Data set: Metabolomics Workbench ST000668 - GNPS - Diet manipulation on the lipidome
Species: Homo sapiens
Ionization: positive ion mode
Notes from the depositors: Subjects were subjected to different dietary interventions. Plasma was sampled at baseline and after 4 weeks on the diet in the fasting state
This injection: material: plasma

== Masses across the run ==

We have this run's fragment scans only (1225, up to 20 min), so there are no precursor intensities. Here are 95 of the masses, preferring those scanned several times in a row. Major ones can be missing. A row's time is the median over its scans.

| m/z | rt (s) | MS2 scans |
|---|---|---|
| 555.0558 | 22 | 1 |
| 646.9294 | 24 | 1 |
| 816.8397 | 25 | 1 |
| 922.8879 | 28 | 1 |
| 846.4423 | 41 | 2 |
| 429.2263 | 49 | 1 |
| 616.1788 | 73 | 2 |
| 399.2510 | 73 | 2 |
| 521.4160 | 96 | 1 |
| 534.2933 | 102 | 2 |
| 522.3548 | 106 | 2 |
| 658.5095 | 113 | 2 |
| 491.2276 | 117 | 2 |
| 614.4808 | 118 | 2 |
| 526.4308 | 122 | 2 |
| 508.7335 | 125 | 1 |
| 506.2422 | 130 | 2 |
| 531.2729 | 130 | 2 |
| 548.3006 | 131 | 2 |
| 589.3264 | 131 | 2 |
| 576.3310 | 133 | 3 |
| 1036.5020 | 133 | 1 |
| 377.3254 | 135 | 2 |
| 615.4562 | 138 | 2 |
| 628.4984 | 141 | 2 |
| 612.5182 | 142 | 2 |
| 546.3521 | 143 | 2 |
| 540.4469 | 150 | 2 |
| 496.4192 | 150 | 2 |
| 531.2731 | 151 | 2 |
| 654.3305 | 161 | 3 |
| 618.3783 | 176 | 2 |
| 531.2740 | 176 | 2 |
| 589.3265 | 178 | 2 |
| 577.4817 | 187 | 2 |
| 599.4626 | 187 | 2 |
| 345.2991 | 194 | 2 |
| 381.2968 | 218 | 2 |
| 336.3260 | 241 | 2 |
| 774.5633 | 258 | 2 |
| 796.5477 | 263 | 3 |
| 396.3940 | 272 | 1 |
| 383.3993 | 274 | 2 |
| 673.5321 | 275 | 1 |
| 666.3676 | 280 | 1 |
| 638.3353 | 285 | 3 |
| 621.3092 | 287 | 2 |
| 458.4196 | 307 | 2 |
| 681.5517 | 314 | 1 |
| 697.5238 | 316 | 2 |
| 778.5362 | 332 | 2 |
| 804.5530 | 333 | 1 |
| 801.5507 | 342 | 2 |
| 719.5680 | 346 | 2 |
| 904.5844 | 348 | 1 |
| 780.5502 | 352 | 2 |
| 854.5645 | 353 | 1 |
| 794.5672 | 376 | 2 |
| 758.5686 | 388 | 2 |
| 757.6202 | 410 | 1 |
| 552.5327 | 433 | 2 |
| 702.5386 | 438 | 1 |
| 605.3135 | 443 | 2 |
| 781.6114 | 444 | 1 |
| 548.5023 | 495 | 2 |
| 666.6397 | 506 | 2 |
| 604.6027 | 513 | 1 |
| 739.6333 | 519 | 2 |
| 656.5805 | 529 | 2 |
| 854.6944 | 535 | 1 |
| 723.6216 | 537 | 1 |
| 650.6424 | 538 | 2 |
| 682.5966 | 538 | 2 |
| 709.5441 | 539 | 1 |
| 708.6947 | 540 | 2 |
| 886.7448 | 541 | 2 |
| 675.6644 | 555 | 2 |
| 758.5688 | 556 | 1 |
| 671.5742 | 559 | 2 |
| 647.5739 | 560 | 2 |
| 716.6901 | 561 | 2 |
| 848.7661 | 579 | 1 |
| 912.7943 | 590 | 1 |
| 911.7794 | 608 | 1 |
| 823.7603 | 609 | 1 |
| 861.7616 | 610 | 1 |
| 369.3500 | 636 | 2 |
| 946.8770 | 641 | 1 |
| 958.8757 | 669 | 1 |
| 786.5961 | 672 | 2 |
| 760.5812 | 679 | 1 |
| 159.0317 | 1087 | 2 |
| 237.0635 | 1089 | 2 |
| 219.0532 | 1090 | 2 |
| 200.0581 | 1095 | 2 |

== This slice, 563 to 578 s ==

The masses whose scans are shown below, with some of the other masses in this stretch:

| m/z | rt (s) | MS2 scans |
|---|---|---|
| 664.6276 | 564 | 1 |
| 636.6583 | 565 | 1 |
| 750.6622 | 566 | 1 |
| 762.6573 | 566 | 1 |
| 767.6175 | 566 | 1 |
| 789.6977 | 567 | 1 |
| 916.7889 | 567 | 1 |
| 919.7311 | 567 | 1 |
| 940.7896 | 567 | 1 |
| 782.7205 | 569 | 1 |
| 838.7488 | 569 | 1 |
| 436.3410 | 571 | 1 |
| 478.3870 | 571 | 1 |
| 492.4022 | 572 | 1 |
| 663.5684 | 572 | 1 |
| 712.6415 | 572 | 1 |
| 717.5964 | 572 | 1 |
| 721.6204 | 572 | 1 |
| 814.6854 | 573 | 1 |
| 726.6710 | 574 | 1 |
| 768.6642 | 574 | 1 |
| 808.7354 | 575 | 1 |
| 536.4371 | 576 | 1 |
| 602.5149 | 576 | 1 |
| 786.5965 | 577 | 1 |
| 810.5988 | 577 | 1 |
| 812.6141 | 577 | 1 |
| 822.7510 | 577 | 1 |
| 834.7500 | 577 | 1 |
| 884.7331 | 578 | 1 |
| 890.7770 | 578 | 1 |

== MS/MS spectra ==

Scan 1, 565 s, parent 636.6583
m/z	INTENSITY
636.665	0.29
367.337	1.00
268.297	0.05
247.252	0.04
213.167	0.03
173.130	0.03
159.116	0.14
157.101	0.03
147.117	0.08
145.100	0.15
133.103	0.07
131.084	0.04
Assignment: Ion formula probably C42H86NO2+. A better scan would help confirm this. Some main peaks are unassigned, so the spectrum may be mixed.

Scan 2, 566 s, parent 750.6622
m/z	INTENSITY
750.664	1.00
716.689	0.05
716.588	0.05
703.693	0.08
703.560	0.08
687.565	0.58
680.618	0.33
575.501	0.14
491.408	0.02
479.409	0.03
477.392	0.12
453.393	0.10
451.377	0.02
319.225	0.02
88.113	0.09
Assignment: Formula only (level 4): ion C46H88NO6+; adduct uncertain.
Peaks: m/z 88.113 C5H14N+; m/z 453.393 C28H53O4+; m/z 477.392 C30H53O4+; m/z 479.409 C30H55O4+; m/z 575.501 C37H67O4+; m/z 680.618 C42H82NO5+; m/z 750.664 precursor

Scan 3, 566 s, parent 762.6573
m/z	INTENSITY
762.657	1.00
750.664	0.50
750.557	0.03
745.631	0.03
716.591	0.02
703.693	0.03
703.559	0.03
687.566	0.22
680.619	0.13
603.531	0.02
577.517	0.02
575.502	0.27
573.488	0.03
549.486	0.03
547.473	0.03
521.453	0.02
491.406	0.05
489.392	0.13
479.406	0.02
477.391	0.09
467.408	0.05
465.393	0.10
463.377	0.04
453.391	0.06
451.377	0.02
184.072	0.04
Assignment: Ion formula probably C47H88NO6+. (p = 0.86). Class: Glycerolipids.
Peaks: m/z 453.391 C28H53O4+; m/z 463.377 C29H51O4+; m/z 465.393 C29H53O4+; m/z 467.408 C29H55O4+; m/z 477.391 C30H53O4+; m/z 489.392 C31H53O4+; m/z 491.406 C31H55O4+; m/z 521.453 C33H61O4+; m/z 547.473 C35H63O4+; m/z 549.486 C35H65O4+; m/z 573.488 C37H65O4+; m/z 575.502 C37H67O4+; m/z 603.531 C39H71O4+; m/z 680.619 C42H82NO5+; m/z 745.631 C47H85O6+; m/z 762.657 precursor

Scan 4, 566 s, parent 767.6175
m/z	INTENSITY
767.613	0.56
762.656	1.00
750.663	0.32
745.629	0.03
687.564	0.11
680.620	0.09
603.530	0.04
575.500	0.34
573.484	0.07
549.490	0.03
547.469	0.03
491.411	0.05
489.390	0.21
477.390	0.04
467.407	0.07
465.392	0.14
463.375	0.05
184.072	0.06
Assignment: Ion formula probably C47H84NaO6+.

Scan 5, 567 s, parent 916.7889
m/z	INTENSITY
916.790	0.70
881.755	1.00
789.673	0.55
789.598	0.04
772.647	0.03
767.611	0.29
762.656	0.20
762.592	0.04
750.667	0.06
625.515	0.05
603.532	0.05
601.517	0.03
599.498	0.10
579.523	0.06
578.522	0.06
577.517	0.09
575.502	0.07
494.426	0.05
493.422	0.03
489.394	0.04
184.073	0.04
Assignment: Ion formula probably C57H106NO7+. (p = 0.83). Class: Glycerolipids. A better scan would help confirm this.
Peaks: m/z 575.502 C37H67O4+; m/z 577.517 C37H69O4+; m/z 603.532 C39H71O4+; m/z 762.656 C47H88NO6+; m/z 881.755 C57H101O6+; m/z 916.790 precursor

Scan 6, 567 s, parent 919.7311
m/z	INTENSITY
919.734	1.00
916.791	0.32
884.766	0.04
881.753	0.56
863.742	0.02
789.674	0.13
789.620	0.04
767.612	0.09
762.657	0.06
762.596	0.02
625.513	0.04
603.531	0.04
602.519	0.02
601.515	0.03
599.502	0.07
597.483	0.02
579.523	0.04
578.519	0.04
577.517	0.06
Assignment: Composition C57H100NaO7+; not identified further. Another ion of the same compound would help confirm this.

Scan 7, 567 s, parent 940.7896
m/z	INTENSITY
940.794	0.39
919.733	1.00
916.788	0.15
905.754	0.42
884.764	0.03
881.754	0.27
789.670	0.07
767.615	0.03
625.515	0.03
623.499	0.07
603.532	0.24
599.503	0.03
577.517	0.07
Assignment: Ion formula probably C59H106NO7+. A better scan would help confirm this.

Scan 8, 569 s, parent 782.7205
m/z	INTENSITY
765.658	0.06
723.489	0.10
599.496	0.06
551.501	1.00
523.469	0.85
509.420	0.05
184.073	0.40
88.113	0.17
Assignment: Level 4: C48H96NO6+.
Peaks: m/z 88.113 C5H14N+; m/z 523.469 C33H63O4+; m/z 551.501 C35H67O4+

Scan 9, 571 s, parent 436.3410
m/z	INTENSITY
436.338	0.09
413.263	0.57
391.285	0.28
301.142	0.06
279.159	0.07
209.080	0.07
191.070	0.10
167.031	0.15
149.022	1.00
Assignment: Likely formula C26H42O4 ([M+NH4]+, ion C26H46NO4+). (p = 0.85). Class: Benzene and substituted derivatives. A better scan would help confirm this.
Ranked candidates for C26H42O4 [M+NH4]+: 0.10 Dinonyl phthalate, CCCCCCCCCOC(=O)c1ccccc1C(=O)OCCCCCCCCC; 0.05 Octyl decyl phthalate, CCCCCCCCCCOC(=O)c1ccccc1C(=O)OCCCCCCCC; 0.03 1-O-heptyl 2-O-undecyl benzene-1,2-dicarboxylate, CCCCCCCCCCCOC(=O)c1ccccc1C(=O)OCCCCCCC; 0.03 bis(2-ethylheptyl) benzene-1,2-dicarboxylate, CCCCCC(CC)COC(=O)c1ccccc1C(=O)OCC(CC)CCCCC; 0.79 something else
Peaks: m/z 149.022 C8H5O3+; m/z 191.070 C11H11O3+; m/z 209.080 C11H13O4+; m/z 279.159 C16H23O4+; m/z 391.285 C24H39O4+; m/z 436.338 precursor

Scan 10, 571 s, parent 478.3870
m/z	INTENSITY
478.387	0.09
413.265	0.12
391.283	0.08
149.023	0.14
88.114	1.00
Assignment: Ion formula probably C29H52NO4+. A better scan would help confirm this. Some main peaks are unassigned, so the spectrum may be mixed.

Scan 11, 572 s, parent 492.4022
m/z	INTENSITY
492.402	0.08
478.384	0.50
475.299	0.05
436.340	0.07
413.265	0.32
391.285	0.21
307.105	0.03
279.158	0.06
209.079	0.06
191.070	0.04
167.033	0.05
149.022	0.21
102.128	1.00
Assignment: Ion formula probably C30H54NO4+. A better scan would help confirm this. (p = 0.89).
Peaks: m/z 102.128 C6H16N+; m/z 149.022 C8H5O3+; m/z 167.033 C8H7O4+; m/z 279.158 C16H23O4+; m/z 391.285 C24H39O4+; m/z 436.340 C26H46NO4+; m/z 492.402 precursor

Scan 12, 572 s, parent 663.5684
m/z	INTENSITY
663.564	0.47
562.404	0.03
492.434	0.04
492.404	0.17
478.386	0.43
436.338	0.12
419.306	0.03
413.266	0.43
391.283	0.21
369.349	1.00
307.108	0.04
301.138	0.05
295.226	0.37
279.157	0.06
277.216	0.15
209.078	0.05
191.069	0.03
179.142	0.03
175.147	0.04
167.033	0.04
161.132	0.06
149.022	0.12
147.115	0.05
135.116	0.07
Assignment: Likely formula C45H74O3 ([M+H]+, ion C45H75O3+). (p = 0.97). Class: Steroids and steroid derivatives.
Peaks: m/z 135.116 C10H15+; m/z 149.022 C8H5O3+; m/z 161.132 C12H17+; m/z 277.216 C18H29O2+; m/z 295.226 C18H31O3+; m/z 369.349 C27H45+; m/z 663.564 precursor

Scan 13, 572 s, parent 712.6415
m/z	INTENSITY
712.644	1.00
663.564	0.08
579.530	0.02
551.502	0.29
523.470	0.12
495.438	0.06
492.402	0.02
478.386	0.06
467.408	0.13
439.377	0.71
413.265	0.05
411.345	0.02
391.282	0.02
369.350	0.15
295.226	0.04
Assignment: Lipid: TG 40:0 (C43H82O6, [M+NH4]+). Sum composition; the individual chains are not resolved.
Peaks: m/z 295.226 C18H31O3+; m/z 369.350 C27H45+; m/z 439.377 C27H51O4+; m/z 467.408 C29H55O4+; m/z 495.438 C31H59O4+; m/z 523.470 C33H63O4+; m/z 551.502 C35H67O4+; m/z 712.644 precursor

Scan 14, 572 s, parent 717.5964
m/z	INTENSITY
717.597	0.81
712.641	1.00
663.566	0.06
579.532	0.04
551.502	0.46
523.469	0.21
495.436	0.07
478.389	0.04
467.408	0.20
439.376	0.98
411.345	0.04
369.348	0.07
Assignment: Comes out with scan 13, and the two masses fit one molecule, C43H82O6, as [M+NH4]+ there and [M+Na]+ here. So this ion is probably C43H82NaO6+.
Peaks: m/z 495.436 C29H60NaO4+; m/z 717.597 precursor

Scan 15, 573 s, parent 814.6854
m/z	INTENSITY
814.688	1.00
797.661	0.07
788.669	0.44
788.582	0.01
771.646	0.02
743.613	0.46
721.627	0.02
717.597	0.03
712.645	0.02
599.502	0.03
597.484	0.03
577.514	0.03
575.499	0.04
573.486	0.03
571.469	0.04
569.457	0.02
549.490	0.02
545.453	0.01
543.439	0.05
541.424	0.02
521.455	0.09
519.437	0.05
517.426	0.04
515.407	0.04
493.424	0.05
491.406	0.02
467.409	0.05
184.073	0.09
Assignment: Ion formula probably C51H92NO6+.
Peaks: m/z 467.409 C29H55O4+; m/z 491.406 C31H55O4+; m/z 493.424 C31H57O4+; m/z 515.407 C33H55O4+; m/z 517.426 C33H57O4+; m/z 519.437 C33H59O4+; m/z 521.455 C33H61O4+; m/z 541.424 C35H57O4+; m/z 543.439 C35H59O4+; m/z 569.457 C37H61O4+; m/z 571.469 C37H63O4+; m/z 573.486 C37H65O4+; m/z 575.499 C37H67O4+; m/z 597.484 C39H65O4+; m/z 599.502 C39H67O4+; m/z 717.597 C45H81O6+; m/z 743.613 C47H83O6+; m/z 771.646 C49H87O6+; m/z 797.661 C51H89O6+; m/z 814.688 precursor

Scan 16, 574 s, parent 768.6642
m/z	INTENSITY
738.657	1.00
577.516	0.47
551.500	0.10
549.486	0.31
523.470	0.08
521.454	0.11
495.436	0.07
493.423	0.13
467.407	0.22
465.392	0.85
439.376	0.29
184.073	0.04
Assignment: Ion formula probably C53H86NO2+. A better scan would help confirm this.

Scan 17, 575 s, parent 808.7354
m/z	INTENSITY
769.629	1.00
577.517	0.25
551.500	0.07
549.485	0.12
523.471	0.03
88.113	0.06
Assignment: Ion formula probably C50H98NO6+.

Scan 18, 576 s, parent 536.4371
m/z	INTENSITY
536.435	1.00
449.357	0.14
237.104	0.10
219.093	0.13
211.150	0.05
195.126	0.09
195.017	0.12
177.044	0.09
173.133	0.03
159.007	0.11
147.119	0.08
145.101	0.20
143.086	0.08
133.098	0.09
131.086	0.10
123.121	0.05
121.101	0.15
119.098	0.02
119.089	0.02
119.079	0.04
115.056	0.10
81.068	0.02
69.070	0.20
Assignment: Fragments with one fitting formula: 173.133 C13H17+, 145.101 C11H13+, 143.086 C11H11+, 131.086 C10H11+, 121.101 C9H13+, 69.070 C5H9+. No confident formula. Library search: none.

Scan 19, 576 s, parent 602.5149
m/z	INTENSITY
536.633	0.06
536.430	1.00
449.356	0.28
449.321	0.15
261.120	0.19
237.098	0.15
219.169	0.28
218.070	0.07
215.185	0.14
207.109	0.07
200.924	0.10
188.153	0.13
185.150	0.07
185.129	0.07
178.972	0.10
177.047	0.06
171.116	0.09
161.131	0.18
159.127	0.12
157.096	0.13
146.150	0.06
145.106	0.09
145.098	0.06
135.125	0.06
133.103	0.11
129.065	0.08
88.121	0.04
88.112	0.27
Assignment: Fragments with one fitting formula: 171.116 C13H15+, 88.112 C5H14N+. No confident formula. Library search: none.

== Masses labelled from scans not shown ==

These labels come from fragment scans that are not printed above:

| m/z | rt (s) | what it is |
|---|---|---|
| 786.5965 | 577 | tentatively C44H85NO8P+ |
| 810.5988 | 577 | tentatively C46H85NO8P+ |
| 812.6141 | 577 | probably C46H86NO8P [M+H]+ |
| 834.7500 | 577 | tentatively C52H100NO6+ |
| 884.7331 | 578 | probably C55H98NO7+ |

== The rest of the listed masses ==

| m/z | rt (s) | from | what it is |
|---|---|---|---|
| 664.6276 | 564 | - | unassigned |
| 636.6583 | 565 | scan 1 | tentatively C42H86NO2+ (the spectrum may be mixed) |
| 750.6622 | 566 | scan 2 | C46H88NO6+ |
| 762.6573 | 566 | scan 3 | tentatively C47H88NO6+ |
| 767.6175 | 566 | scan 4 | tentatively C47H84NaO6+ |
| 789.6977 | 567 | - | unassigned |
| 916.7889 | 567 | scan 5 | tentatively C57H106NO7+ |
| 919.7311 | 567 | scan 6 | probably C57H100NaO7+ |
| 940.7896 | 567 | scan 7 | tentatively C59H106NO7+ |
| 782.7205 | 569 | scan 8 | C48H96NO6+ |
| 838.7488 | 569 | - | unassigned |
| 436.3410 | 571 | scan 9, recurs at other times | probably C26H42O4 [M+NH4]+ (perhaps background, or a peak's tail) |
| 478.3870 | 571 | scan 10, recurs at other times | tentatively C29H52NO4+ (the spectrum may be mixed) (perhaps background, or a peak's tail) |
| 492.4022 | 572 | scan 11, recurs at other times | tentatively C30H54NO4+ (perhaps background, or a peak's tail) |
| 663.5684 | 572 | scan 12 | probably C45H74O3 [M+H]+ |
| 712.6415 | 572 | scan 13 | TG 40:0, C43H82O6 [M+NH4]+ |
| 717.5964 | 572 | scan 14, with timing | probably [M+Na]+ of the molecule that gives 712.6415 (TG 40:0) |
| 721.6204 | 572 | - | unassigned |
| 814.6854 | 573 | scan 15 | tentatively C51H92NO6+ |
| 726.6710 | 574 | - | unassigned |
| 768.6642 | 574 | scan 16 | tentatively C53H86NO2+ |
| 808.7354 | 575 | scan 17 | tentatively C50H98NO6+ |
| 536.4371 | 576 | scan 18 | unassigned |
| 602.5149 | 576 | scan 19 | unassigned |
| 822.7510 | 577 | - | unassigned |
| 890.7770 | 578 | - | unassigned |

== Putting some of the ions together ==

- At 572 s, 2 masses probably come from one molecule, TG 40:0 (C43H82O6): 712.6415 [M+NH4]+ and 717.5964 [M+Na]+.